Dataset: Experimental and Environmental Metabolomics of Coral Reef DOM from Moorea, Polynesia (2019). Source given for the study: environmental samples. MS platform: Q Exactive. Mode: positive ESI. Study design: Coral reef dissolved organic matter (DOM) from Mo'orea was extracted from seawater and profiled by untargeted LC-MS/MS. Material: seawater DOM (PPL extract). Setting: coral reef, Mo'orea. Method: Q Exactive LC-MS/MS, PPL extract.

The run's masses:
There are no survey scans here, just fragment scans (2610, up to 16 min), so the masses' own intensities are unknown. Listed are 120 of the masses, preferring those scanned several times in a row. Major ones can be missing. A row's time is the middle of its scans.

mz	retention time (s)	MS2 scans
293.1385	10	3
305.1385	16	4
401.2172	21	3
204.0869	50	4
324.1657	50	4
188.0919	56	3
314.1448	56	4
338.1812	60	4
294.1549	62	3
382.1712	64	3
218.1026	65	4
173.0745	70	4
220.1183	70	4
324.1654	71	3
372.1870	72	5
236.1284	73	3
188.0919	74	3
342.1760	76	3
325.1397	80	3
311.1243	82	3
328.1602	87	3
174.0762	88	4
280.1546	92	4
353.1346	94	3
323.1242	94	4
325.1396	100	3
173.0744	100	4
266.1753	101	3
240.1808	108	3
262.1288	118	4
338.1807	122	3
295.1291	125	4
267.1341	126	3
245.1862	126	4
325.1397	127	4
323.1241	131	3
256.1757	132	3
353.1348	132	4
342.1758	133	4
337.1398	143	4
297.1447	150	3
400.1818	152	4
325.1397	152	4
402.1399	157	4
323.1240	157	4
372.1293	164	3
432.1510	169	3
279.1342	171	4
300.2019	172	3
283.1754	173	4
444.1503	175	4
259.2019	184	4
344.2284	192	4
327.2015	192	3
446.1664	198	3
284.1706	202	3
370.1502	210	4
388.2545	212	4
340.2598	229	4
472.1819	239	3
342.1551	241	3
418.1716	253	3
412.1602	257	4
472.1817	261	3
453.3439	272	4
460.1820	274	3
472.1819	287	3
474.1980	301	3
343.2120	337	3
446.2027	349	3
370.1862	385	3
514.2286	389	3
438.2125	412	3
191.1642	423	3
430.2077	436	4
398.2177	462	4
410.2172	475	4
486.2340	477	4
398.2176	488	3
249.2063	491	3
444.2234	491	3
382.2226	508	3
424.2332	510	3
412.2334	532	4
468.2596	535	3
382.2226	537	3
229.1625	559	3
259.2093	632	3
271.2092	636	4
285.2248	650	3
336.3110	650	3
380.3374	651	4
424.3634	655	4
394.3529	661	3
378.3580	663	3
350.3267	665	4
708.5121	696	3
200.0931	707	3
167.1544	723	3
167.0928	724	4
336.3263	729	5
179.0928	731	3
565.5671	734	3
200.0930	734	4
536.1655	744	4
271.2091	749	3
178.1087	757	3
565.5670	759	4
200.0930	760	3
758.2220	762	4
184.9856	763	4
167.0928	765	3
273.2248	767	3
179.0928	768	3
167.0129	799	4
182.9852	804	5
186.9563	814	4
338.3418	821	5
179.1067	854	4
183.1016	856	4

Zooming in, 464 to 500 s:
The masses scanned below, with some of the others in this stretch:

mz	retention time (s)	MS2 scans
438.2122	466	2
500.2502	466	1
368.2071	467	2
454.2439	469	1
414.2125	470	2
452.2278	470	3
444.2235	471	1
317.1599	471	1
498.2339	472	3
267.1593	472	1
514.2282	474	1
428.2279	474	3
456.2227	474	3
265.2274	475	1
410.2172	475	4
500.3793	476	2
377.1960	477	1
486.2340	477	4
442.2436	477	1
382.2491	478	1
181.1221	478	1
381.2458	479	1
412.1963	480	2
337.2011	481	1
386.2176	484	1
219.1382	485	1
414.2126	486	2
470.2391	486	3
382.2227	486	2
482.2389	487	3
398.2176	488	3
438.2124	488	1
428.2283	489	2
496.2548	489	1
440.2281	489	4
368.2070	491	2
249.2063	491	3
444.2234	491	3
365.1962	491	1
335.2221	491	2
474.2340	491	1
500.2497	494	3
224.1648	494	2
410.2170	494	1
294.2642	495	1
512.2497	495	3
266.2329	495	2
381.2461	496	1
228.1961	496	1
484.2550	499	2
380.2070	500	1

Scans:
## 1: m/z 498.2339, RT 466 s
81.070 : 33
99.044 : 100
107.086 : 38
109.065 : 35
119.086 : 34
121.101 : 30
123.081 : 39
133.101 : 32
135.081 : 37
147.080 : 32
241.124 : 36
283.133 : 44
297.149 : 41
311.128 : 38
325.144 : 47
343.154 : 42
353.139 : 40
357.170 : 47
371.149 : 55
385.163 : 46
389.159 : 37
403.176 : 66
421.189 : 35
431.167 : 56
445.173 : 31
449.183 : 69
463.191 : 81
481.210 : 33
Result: Likely formula C24H32O10 ([M+NH4]+, ion C24H36NO10+). (p = 0.95).
Peaks:
449.183 = C23H29O9+
403.176 = C22H27O7+
389.159 = C21H25O7+
371.149 = C21H23O6+
357.170 = C21H25O5+
353.139 = C21H21O5+
147.080 = C10H11O+
135.081 = C9H11O+
133.101 = C10H13+
123.081 = C8H11O+
121.101 = C9H13+
119.086 = C9H11+
109.065 = C7H9O+
107.086 = C8H11+
99.044 = C5H7O2+
81.070 = C6H9+

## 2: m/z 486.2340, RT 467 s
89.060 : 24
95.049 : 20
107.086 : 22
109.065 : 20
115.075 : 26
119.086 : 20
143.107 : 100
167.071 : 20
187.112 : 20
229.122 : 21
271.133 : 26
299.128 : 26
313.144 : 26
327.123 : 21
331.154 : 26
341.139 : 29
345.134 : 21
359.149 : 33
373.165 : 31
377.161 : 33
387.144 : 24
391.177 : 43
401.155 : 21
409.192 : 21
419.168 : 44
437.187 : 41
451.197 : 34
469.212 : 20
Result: Likely formula C23H32O10 ([M+NH4]+, ion C23H36NO10+). (p = 0.96).
Peaks:
451.197 = C23H31O9+ (loss of H2O + NH3)
387.144 = C21H23O7+
377.161 = C20H25O7+
373.165 = C21H25O6+
359.149 = C20H23O6+
341.139 = C20H21O5+
229.122 = C15H17O2+
187.112 = C13H15O+
167.071 = C9H11O3+
143.107 = C8H15O2+
119.086 = C9H11+
115.075 = C6H11O2+
109.065 = C7H9O+
107.086 = C8H11+
95.049 = C6H7O+
89.060 = C4H9O2+

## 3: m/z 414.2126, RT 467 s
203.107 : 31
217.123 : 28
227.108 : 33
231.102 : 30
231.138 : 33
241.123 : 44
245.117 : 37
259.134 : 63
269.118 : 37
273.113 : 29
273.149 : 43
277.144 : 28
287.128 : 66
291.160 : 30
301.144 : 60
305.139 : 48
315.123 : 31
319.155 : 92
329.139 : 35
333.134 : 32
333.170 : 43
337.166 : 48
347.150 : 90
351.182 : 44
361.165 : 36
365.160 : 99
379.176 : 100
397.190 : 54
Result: Likely formula C20H28O8 ([M+NH4]+, ion C20H32NO8+). (p = 0.98).
Peaks:
379.176 = C20H27O7+ (loss of H2O + NH3)
365.160 = C19H25O7+
361.165 = C20H25O6+ (loss of 2 H2O + NH3)
351.182 = C19H27O6+ (loss of CH5NO2)
347.150 = C19H23O6+
337.166 = C18H25O6+ (loss of C2H7NO2)
333.170 = C19H25O5+
333.134 = C18H21O6+
329.139 = C19H21O5+
319.155 = C18H23O5+
315.123 = C18H19O5+
305.139 = C17H21O5+
301.144 = C18H21O4+
291.160 = C17H23O4+
287.128 = C17H19O4+
277.144 = C16H21O4+
273.149 = C17H21O3+
269.118 = C17H17O3+
231.138 = C15H19O2+
217.123 = C14H17O2+
203.107 = C13H15O2+

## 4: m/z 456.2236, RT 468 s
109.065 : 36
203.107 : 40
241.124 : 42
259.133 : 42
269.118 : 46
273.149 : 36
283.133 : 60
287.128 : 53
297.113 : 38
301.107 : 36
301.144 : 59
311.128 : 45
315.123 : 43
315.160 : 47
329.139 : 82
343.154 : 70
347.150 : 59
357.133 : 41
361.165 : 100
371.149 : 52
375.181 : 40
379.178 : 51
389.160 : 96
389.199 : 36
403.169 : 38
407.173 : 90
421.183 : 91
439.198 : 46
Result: Ion formula C22H34NO9+; adduct and structure open. (p = 1.00).
Peaks:
439.198 = C22H31O9+ (loss of NH3)
389.160 = C21H25O7+
375.181 = C21H27O6+
371.149 = C21H23O6+
361.165 = C20H25O6+
357.133 = C20H21O6+
347.150 = C19H23O6+
343.154 = C20H23O5+
329.139 = C19H21O5+
315.160 = C19H23O4+
311.128 = C19H19O4+
273.149 = C17H21O3+
259.133 = C16H19O3+
241.124 = C16H17O2+
203.107 = C13H15O2+
109.065 = C7H9O+

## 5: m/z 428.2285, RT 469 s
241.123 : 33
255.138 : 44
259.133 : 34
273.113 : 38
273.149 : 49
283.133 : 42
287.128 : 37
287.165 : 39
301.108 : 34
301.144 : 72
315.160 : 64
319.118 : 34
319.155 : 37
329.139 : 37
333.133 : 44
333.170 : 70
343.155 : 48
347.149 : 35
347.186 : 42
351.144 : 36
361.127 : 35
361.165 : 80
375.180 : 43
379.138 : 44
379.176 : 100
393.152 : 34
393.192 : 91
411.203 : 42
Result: Likely formula C21H30O8 ([M+NH4]+, ion C21H34NO8+). (p = 0.96).
Peaks:
411.203 = C21H31O8+ (loss of NH3)
393.192 = C21H29O7+ (loss of H2O + NH3)
379.176 = C20H27O7+
375.180 = C21H27O6+ (loss of 2 H2O + NH3)
361.165 = C20H25O6+
351.144 = C18H23O7+
347.186 = C20H27O5+
347.149 = C19H23O6+
343.155 = C20H23O5+
333.170 = C19H25O5+
333.133 = C18H21O6+
329.139 = C19H21O5+
319.155 = C18H23O5+
315.160 = C19H23O4+
301.144 = C18H21O4+
287.165 = C18H23O3+
283.133 = C18H19O3+

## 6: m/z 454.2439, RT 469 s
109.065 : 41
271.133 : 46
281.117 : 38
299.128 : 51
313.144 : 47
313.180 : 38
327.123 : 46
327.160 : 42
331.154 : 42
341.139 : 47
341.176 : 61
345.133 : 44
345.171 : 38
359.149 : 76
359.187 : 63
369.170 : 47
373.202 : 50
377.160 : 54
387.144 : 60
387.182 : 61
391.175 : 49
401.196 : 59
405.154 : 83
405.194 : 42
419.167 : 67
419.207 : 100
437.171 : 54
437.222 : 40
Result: Likely formula C23H32O8 ([M+NH4]+, ion C23H36NO8+). (p = 0.95).
Peaks:
419.207 = C23H31O7+ (loss of H2O + NH3)
401.196 = C23H29O6+ (loss of 2 H2O + NH3)
391.175 = C21H27O7+
377.160 = C20H25O7+
373.202 = C22H29O5+
369.170 = C22H25O5+
359.149 = C20H23O6+
345.171 = C20H25O5+
341.176 = C21H25O4+
341.139 = C20H21O5+
327.160 = C20H23O4+
313.180 = C20H25O3+
109.065 = C7H9O+

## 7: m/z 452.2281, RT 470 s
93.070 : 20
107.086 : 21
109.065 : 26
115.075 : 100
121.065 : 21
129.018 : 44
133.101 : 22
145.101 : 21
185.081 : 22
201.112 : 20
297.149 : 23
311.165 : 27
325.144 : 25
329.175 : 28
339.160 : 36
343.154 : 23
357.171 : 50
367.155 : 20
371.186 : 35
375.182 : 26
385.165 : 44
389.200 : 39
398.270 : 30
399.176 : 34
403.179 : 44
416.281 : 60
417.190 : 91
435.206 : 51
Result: Likely formula C23H30O8 ([M+NH4]+, ion C23H34NO8+). (p = 0.94).
Peaks:
417.190 = C23H29O7+ (loss of H2O + NH3)
385.165 = C22H25O6+
375.182 = C21H27O6+ (loss of C2H7NO2)
371.186 = C22H27O5+
367.155 = C22H23O5+
357.171 = C21H25O5+
343.154 = C20H23O5+
339.160 = C21H23O4+
329.175 = C20H25O4+
325.144 = C20H21O4+
311.165 = C20H23O3+
201.112 = C10H17O4+
185.081 = C9H13O4+
145.101 = C11H13+
133.101 = C10H13+
129.018 = C5H5O4+
121.065 = C8H9O+
115.075 = C6H11O2+
109.065 = C7H9O+
107.086 = C8H11+
93.070 = C7H9+

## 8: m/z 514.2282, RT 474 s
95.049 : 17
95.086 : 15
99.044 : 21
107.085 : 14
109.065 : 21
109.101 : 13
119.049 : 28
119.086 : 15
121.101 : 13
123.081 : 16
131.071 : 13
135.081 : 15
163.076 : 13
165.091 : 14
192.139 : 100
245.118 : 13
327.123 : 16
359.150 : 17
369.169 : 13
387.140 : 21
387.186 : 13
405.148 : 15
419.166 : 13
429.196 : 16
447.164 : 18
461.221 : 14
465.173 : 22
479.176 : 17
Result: Best ion formula, uncertain: C24H36NO11+. A better scan would help confirm this. (p = 0.77).
Peaks:
387.186 = C15H31O11+
369.169 = C22H25O5+
245.118 = C15H17O3+
192.139 = C12H18NO+
165.091 = C10H13O2+
163.076 = C10H11O2+
135.081 = C9H11O+
131.071 = C6H11O3+
123.081 = C8H11O+
121.101 = C9H13+
119.086 = C9H11+
119.049 = C8H7O+
109.101 = C8H13+
109.065 = C7H9O+
107.085 = C8H11+
99.044 = C5H7O2+
95.086 = C7H11+
95.049 = C6H7O+

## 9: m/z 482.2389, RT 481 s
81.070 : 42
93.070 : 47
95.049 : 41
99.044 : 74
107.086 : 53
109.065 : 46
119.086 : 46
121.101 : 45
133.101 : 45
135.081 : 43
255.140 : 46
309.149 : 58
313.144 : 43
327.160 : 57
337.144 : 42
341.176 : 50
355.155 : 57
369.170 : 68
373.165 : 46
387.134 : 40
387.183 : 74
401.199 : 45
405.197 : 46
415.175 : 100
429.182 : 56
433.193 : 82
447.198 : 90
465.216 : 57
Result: Likely formula C24H32O9 ([M+NH4]+, ion C24H36NO9+). (p = 0.98).
Peaks:
415.175 = C23H27O7+
373.165 = C21H25O6+
369.170 = C22H25O5+
355.155 = C21H23O5+
341.176 = C21H25O4+
337.144 = C21H21O4+
135.081 = C9H11O+
133.101 = C10H13+
121.101 = C9H13+
119.086 = C9H11+
109.065 = C7H9O+
107.086 = C8H11+
99.044 = C5H7O2+
95.049 = C6H7O+
93.070 = C7H9+
81.070 = C6H9+

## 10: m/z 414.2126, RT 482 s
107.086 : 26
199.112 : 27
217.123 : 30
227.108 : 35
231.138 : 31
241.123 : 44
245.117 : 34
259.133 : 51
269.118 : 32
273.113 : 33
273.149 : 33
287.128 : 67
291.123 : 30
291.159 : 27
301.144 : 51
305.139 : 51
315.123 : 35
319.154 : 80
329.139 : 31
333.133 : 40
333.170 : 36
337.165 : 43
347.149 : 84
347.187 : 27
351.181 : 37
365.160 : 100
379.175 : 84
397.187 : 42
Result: Ion formula C20H32NO8+; adduct and structure open. (p = 1.00).
Peaks:
397.187 = C20H29O8+ (loss of NH3)
379.175 = C20H27O7+ (loss of H2O + NH3)
365.160 = C19H25O7+
351.181 = C19H27O6+ (loss of CH5NO2)
347.149 = C19H23O6+
337.165 = C18H25O6+ (loss of C2H7NO2)
333.170 = C19H25O5+
333.133 = C18H21O6+
329.139 = C19H21O5+
319.154 = C18H23O5+
315.123 = C18H19O5+
305.139 = C17H21O5+
301.144 = C18H21O4+
291.159 = C17H23O4+
287.128 = C17H19O4+
273.149 = C17H21O3+
269.118 = C17H17O3+
231.138 = C15H19O2+
227.108 = C15H15O2+
217.123 = C14H17O2+
199.112 = C14H15O+
107.086 = C8H11+

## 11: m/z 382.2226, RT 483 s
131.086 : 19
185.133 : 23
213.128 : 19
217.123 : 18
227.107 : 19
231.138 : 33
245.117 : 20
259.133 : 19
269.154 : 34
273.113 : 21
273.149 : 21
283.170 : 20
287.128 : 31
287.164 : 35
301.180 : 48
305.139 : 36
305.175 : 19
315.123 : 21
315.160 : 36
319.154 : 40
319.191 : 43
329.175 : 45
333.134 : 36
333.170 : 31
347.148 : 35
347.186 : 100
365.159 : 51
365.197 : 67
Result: Likely formula C20H28O6 ([M+NH4]+, ion C20H32NO6+). (p = 0.98).
Peaks:
365.197 = C20H29O6+ (loss of NH3)
347.186 = C20H27O5+ (loss of H2O + NH3)
333.170 = C19H25O5+
329.175 = C20H25O4+ (loss of 2 H2O + NH3)
319.191 = C19H27O4+ (loss of CH5NO2)
319.154 = C18H23O5+
315.160 = C19H23O4+
305.175 = C18H25O4+ (loss of C2H7NO2)
305.139 = C17H21O5+
301.180 = C19H25O3+
287.164 = C18H23O3+
287.128 = C17H19O4+
283.170 = C19H23O2+
273.149 = C17H21O3+
269.154 = C18H21O2+
231.138 = C15H19O2+
217.123 = C14H17O2+
185.133 = C14H17+
131.086 = C10H11+

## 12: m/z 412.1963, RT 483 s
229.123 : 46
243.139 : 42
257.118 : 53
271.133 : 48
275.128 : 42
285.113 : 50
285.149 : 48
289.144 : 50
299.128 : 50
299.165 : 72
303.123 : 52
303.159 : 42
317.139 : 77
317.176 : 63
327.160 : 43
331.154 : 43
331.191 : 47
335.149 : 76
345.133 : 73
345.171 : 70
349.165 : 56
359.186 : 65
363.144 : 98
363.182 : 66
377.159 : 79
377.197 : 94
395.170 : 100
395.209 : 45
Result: Likely formula C20H26O8 ([M+NH4]+, ion C20H30NO8+). (p = 0.96).
Peaks:
395.170 = C20H27O8+ (loss of NH3)
377.159 = C20H25O7+ (loss of H2O + NH3)
363.144 = C19H23O7+
349.165 = C19H25O6+ (loss of CH5NO2)
345.133 = C19H21O6+
335.149 = C18H23O6+ (loss of C2H7NO2)
331.154 = C19H23O5+
317.176 = C19H25O4+ (loss of CH5NO4)
317.139 = C18H21O5+
303.159 = C18H23O4+
303.123 = C17H19O5+
299.165 = C19H23O3+
299.128 = C18H19O4+
289.144 = C17H21O4+
285.149 = C18H21O3+
285.113 = C17H17O4+
275.128 = C16H19O4+
271.133 = C17H19O3+
243.139 = C16H19O2+
229.123 = C15H17O2+

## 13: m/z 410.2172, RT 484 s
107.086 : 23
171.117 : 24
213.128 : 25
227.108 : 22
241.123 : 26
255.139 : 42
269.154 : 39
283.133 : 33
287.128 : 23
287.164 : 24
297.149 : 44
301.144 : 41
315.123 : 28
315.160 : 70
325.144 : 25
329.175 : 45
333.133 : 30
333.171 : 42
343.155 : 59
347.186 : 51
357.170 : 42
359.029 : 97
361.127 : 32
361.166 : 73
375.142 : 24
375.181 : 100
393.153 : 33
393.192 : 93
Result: Likely formula C21H28O7 ([M+NH4]+, ion C21H32NO7+). (p = 0.95).
Peaks:
393.192 = C21H29O7+ (loss of NH3)
375.181 = C21H27O6+ (loss of H2O + NH3)
361.166 = C20H25O6+
357.170 = C21H25O5+ (loss of 2 H2O + NH3)
347.186 = C20H27O5+ (loss of CH5NO2)
343.155 = C20H23O5+
333.171 = C19H25O5+ (loss of C2H7NO2)
333.133 = C18H21O6+
329.175 = C20H25O4+
325.144 = C20H21O4+
315.160 = C19H23O4+
315.123 = C18H19O5+
301.144 = C18H21O4+
297.149 = C19H21O3+
287.164 = C18H23O3+
283.133 = C18H19O3+
269.154 = C18H21O2+
213.128 = C15H17O+
171.117 = C13H15+
107.086 = C8H11+

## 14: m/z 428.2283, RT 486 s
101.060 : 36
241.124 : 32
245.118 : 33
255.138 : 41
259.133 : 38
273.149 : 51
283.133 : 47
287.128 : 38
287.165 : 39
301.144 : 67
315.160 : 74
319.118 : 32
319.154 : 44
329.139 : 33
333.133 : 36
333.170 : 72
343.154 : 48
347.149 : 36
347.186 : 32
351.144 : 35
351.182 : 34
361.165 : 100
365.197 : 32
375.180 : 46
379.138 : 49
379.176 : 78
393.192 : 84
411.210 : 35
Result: Likely formula C21H30O8 ([M+NH4]+, ion C21H34NO8+). (p = 0.95).
Peaks:
393.192 = C21H29O7+ (loss of H2O + NH3)
379.176 = C20H27O7+
375.180 = C21H27O6+ (loss of 2 H2O + NH3)
365.197 = C20H29O6+ (loss of CH5NO2)
361.165 = C20H25O6+
351.182 = C19H27O6+ (loss of C2H7NO2)
351.144 = C18H23O7+
347.186 = C20H27O5+
347.149 = C19H23O6+
343.154 = C20H23O5+
333.170 = C19H25O5+
333.133 = C18H21O6+
329.139 = C19H21O5+
319.154 = C18H23O5+
315.160 = C19H23O4+
301.144 = C18H21O4+
287.165 = C18H23O3+
283.133 = C18H19O3+
101.060 = C5H9O2+

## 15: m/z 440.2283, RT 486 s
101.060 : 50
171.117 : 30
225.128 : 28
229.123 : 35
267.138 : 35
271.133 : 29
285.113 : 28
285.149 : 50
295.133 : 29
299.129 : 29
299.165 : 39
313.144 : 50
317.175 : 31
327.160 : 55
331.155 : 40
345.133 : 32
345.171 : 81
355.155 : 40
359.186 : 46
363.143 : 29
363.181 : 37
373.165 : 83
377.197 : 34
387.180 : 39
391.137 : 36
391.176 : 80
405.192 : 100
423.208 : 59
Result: Likely formula C22H30O8 ([M+NH4]+, ion C22H34NO8+). (p = 0.97).
Peaks:
405.192 = C22H29O7+ (loss of H2O + NH3)
391.176 = C21H27O7+
387.180 = C22H27O6+ (loss of 2 H2O + NH3)
377.197 = C21H29O6+ (loss of CH5NO2)
373.165 = C21H25O6+
363.181 = C20H27O6+ (loss of C2H7NO2)
363.143 = C19H23O7+
359.186 = C21H27O5+
355.155 = C21H23O5+
345.171 = C20H25O5+
345.133 = C19H21O6+
331.155 = C19H23O5+
327.160 = C20H23O4+
317.175 = C19H25O4+
313.144 = C19H21O4+
299.165 = C19H23O3+
295.133 = C19H19O3+
229.123 = C15H17O2+
225.128 = C16H17O+
171.117 = C13H15+
101.060 = C5H9O2+

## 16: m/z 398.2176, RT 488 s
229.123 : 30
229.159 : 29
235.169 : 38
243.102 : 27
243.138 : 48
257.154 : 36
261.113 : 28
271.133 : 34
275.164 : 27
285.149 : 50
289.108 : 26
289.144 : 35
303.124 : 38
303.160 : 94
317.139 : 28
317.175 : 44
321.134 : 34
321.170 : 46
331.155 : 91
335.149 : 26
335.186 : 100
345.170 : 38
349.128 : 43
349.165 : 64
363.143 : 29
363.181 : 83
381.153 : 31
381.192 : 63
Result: Likely formula C20H28O7 ([M+NH4]+, ion C20H32NO7+). (p = 0.97).
Peaks:
381.192 = C20H29O7+ (loss of NH3)
363.181 = C20H27O6+ (loss of H2O + NH3)
349.165 = C19H25O6+
345.170 = C20H25O5+ (loss of 2 H2O + NH3)
335.186 = C19H27O5+ (loss of CH5NO2)
335.149 = C18H23O6+
331.155 = C19H23O5+
321.170 = C18H25O5+ (loss of C2H7NO2)
321.134 = C17H21O6+
317.175 = C19H25O4+
317.139 = C18H21O5+
303.160 = C18H23O4+
303.124 = C17H19O5+
289.144 = C17H21O4+
285.149 = C18H21O3+
275.164 = C17H23O3+
271.133 = C17H19O3+
257.154 = C17H21O2+
235.169 = C15H23O2+
229.159 = C16H21O+

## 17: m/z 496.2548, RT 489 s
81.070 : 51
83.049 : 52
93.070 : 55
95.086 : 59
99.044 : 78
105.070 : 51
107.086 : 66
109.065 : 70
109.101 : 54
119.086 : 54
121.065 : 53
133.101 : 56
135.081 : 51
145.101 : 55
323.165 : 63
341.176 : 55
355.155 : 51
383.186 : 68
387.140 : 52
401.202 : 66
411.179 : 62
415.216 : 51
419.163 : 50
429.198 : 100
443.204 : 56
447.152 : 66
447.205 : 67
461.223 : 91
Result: Likely formula C25H34O9 ([M+NH4]+, ion C25H38NO9+). A better scan would help confirm this. (p = 0.92).
Peaks:
383.186 = C23H27O5+
145.101 = C11H13+
135.081 = C9H11O+
133.101 = C10H13+
121.065 = C8H9O+
119.086 = C9H11+
109.101 = C8H13+
109.065 = C7H9O+
107.086 = C8H11+
105.070 = C8H9+
99.044 = C5H7O2+
95.086 = C7H11+
93.070 = C7H9+
83.049 = C5H7O+
81.070 = C6H9+

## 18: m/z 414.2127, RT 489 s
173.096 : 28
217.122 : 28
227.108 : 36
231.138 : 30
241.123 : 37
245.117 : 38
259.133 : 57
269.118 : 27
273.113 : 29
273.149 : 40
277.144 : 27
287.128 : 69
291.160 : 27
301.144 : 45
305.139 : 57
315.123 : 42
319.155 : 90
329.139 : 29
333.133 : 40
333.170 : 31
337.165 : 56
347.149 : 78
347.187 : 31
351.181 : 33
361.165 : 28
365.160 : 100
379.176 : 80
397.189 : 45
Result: Likely formula C20H28O8 ([M+NH4]+, ion C20H32NO8+). (p = 0.99).
Peaks:
379.176 = C20H27O7+ (loss of H2O + NH3)
365.160 = C19H25O7+
361.165 = C20H25O6+ (loss of 2 H2O + NH3)
351.181 = C19H27O6+ (loss of CH5NO2)
347.149 = C19H23O6+
337.165 = C18H25O6+ (loss of C2H7NO2)
333.170 = C19H25O5+
333.133 = C18H21O6+
329.139 = C19H21O5+
319.155 = C18H23O5+
315.123 = C18H19O5+
305.139 = C17H21O5+
301.144 = C18H21O4+
291.160 = C17H23O4+
287.128 = C17H19O4+
277.144 = C16H21O4+
273.149 = C17H21O3+
269.118 = C17H17O3+
231.138 = C15H19O2+
227.108 = C15H15O2+
217.122 = C14H17O2+
173.096 = C12H13O+

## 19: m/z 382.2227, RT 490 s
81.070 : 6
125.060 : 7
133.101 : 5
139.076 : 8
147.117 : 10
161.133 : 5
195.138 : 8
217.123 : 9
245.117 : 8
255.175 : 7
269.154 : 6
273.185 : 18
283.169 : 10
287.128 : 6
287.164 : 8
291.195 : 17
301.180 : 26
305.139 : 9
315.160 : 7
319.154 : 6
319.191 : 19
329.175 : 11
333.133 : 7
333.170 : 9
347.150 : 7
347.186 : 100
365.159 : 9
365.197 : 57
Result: Likely formula C20H28O6 ([M+NH4]+, ion C20H32NO6+). (p = 0.99).
Peaks:
365.197 = C20H29O6+ (loss of NH3)
347.186 = C20H27O5+ (loss of H2O + NH3)
333.170 = C19H25O5+
329.175 = C20H25O4+ (loss of 2 H2O + NH3)
319.191 = C19H27O4+ (loss of CH5NO2)
319.154 = C18H23O5+
315.160 = C19H23O4+
305.139 = C17H21O5+
301.180 = C19H25O3+
291.195 = C18H27O3+ (loss of C2H5NO3)
287.164 = C18H23O3+
287.128 = C17H19O4+
283.169 = C19H23O2+
273.185 = C18H25O2+
269.154 = C18H21O2+
255.175 = C18H23O+
217.123 = C14H17O2+
195.138 = C12H19O2+
161.133 = C12H17+
147.117 = C11H15+
139.076 = C8H11O2+
133.101 = C10H13+
125.060 = C7H9O2+
81.070 = C6H9+

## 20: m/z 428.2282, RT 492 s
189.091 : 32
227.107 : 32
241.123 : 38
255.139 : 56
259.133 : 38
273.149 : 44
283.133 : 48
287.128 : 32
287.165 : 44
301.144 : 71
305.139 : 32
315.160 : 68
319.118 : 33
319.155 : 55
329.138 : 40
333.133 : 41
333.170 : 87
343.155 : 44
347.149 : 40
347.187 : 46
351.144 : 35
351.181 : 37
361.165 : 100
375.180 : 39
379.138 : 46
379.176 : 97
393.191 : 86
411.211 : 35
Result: Likely formula C21H30O8 ([M+NH4]+, ion C21H34NO8+). (p = 0.96).
Peaks:
393.191 = C21H29O7+ (loss of H2O + NH3)
379.176 = C20H27O7+
375.180 = C21H27O6+ (loss of 2 H2O + NH3)
361.165 = C20H25O6+
351.181 = C19H27O6+ (loss of C2H7NO2)
351.144 = C18H23O7+
347.187 = C20H27O5+
347.149 = C19H23O6+
343.155 = C20H23O5+
333.170 = C19H25O5+
333.133 = C18H21O6+
329.138 = C19H21O5+
319.155 = C18H23O5+
315.160 = C19H23O4+
301.144 = C18H21O4+
287.165 = C18H23O3+
283.133 = C18H19O3+
227.107 = C15H15O2+
189.091 = C12H13O2+

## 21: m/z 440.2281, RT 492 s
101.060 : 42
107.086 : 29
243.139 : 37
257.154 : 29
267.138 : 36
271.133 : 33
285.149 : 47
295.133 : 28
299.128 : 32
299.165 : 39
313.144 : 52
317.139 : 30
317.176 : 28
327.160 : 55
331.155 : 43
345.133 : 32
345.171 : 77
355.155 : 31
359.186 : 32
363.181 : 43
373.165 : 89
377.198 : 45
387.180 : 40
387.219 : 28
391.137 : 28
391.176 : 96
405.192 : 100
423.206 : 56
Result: Likely formula C22H30O8 ([M+NH4]+, ion C22H34NO8+). (p = 0.97).
Peaks:
405.192 = C22H29O7+ (loss of H2O + NH3)
391.176 = C21H27O7+
387.180 = C22H27O6+ (loss of 2 H2O + NH3)
373.165 = C21H25O6+
363.181 = C20H27O6+ (loss of C2H7NO2)
359.186 = C21H27O5+
355.155 = C21H23O5+
345.171 = C20H25O5+
345.133 = C19H21O6+
331.155 = C19H23O5+
327.160 = C20H23O4+
317.176 = C19H25O4+
313.144 = C19H21O4+
299.165 = C19H23O3+
295.133 = C19H19O3+
257.154 = C17H21O2+
243.139 = C16H19O2+
107.086 = C8H11+
101.060 = C5H9O2+

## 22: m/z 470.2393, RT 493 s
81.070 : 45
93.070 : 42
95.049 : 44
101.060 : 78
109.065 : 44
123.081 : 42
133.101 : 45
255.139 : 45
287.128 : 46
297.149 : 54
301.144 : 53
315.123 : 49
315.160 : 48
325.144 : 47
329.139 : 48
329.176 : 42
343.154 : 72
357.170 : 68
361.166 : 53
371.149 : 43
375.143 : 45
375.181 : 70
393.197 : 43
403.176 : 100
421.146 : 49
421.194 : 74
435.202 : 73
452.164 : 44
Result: Likely formula C23H32O9 ([M+NH4]+, ion C23H36NO9+). (p = 0.95).
Peaks:
435.202 = C23H31O8+ (loss of H2O + NH3)
403.176 = C22H27O7+
375.181 = C21H27O6+
371.149 = C21H23O6+
361.166 = C20H25O6+
357.170 = C21H25O5+
343.154 = C20H23O5+
329.176 = C20H25O4+
325.144 = C20H21O4+
255.139 = C17H19O2+
133.101 = C10H13+
123.081 = C8H11O+
109.065 = C7H9O+
101.060 = C5H9O2+
95.049 = C6H7O+
93.070 = C7H9+
81.070 = C6H9+

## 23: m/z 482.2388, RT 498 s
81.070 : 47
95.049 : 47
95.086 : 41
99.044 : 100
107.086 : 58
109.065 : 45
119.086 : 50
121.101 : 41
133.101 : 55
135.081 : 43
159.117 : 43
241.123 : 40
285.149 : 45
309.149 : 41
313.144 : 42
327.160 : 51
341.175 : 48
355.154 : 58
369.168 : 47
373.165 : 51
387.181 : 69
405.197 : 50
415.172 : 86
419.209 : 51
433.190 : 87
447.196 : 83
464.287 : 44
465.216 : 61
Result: Likely formula C24H32O9 ([M+NH4]+, ion C24H36NO9+). A better scan would help confirm this. (p = 0.93).
Peaks:
387.181 = C22H27O6+
373.165 = C21H25O6+
355.154 = C21H23O5+
341.175 = C21H25O4+
285.149 = C18H21O3+
241.123 = C16H17O2+
159.117 = C12H15+
135.081 = C9H11O+
133.101 = C10H13+
121.101 = C9H13+
119.086 = C9H11+
109.065 = C7H9O+
107.086 = C8H11+
99.044 = C5H7O2+
95.086 = C7H11+
95.049 = C6H7O+
81.070 = C6H9+

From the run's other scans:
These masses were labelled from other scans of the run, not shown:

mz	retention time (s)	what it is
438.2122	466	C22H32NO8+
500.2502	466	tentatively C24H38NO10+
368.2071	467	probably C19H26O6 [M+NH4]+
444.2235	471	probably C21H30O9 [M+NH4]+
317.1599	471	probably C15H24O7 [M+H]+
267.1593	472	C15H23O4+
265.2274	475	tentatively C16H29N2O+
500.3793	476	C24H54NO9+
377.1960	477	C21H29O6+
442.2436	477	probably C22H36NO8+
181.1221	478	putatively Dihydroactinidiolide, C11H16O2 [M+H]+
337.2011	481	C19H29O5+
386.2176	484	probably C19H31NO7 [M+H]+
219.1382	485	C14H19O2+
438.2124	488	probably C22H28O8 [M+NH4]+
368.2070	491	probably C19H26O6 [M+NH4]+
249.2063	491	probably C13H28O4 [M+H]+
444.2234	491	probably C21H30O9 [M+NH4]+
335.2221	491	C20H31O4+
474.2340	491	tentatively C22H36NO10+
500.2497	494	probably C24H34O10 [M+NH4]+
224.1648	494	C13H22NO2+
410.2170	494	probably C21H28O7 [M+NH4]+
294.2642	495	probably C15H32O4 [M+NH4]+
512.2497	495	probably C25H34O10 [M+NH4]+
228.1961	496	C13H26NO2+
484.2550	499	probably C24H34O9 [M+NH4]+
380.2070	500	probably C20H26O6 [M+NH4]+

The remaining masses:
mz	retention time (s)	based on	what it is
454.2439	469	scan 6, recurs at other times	probably C23H32O8 [M+NH4]+ (perhaps background, or a peak's tail)
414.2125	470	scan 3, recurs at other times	probably C20H28O8 [M+NH4]+ (perhaps background, or a peak's tail)
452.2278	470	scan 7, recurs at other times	probably C23H30O8 [M+NH4]+ (perhaps background, or a peak's tail)
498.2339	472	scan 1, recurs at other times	probably C24H32O10 [M+NH4]+ (perhaps background, or a peak's tail)
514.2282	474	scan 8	tentatively C24H36NO11+
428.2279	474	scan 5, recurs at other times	probably C21H30O8 [M+NH4]+ (perhaps background, or a peak's tail)
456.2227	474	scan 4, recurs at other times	C22H34NO9+ (perhaps background, or a peak's tail)
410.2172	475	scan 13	probably C21H28O7 [M+NH4]+
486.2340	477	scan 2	probably C23H32O10 [M+NH4]+
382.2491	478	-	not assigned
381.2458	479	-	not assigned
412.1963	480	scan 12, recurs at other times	probably C20H26O8 [M+NH4]+ (perhaps background, or a peak's tail)
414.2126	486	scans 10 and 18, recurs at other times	probably C20H28O8 [M+NH4]+ (perhaps background, or a peak's tail)
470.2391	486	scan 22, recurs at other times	probably C23H32O9 [M+NH4]+ (perhaps background, or a peak's tail)
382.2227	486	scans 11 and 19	probably C20H28O6 [M+NH4]+
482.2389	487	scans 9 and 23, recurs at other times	probably C24H32O9 [M+NH4]+ (perhaps background, or a peak's tail)
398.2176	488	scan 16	probably C20H28O7 [M+NH4]+
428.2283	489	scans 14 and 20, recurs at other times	probably C21H30O8 [M+NH4]+ (perhaps background, or a peak's tail)
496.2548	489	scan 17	probably C25H34O9 [M+NH4]+
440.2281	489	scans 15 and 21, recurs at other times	probably C22H30O8 [M+NH4]+ (perhaps background, or a peak's tail)
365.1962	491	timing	probably [M+H]+ of the molecule that gives 382.2227 (C20H28O6)
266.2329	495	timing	probably [M+NH4]+ of the molecule that gives 249.2063 (C13H28O4)
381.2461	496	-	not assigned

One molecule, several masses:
- At 486 s, 2 masses probably come from one molecule, C20H28O6: 382.2227 [M+NH4]+ and 365.1962 [M+H]+.
- At 491 s, 2 masses probably come from one molecule, C13H28O4: 249.2063 [M+H]+ and 266.2329 [M+NH4]+.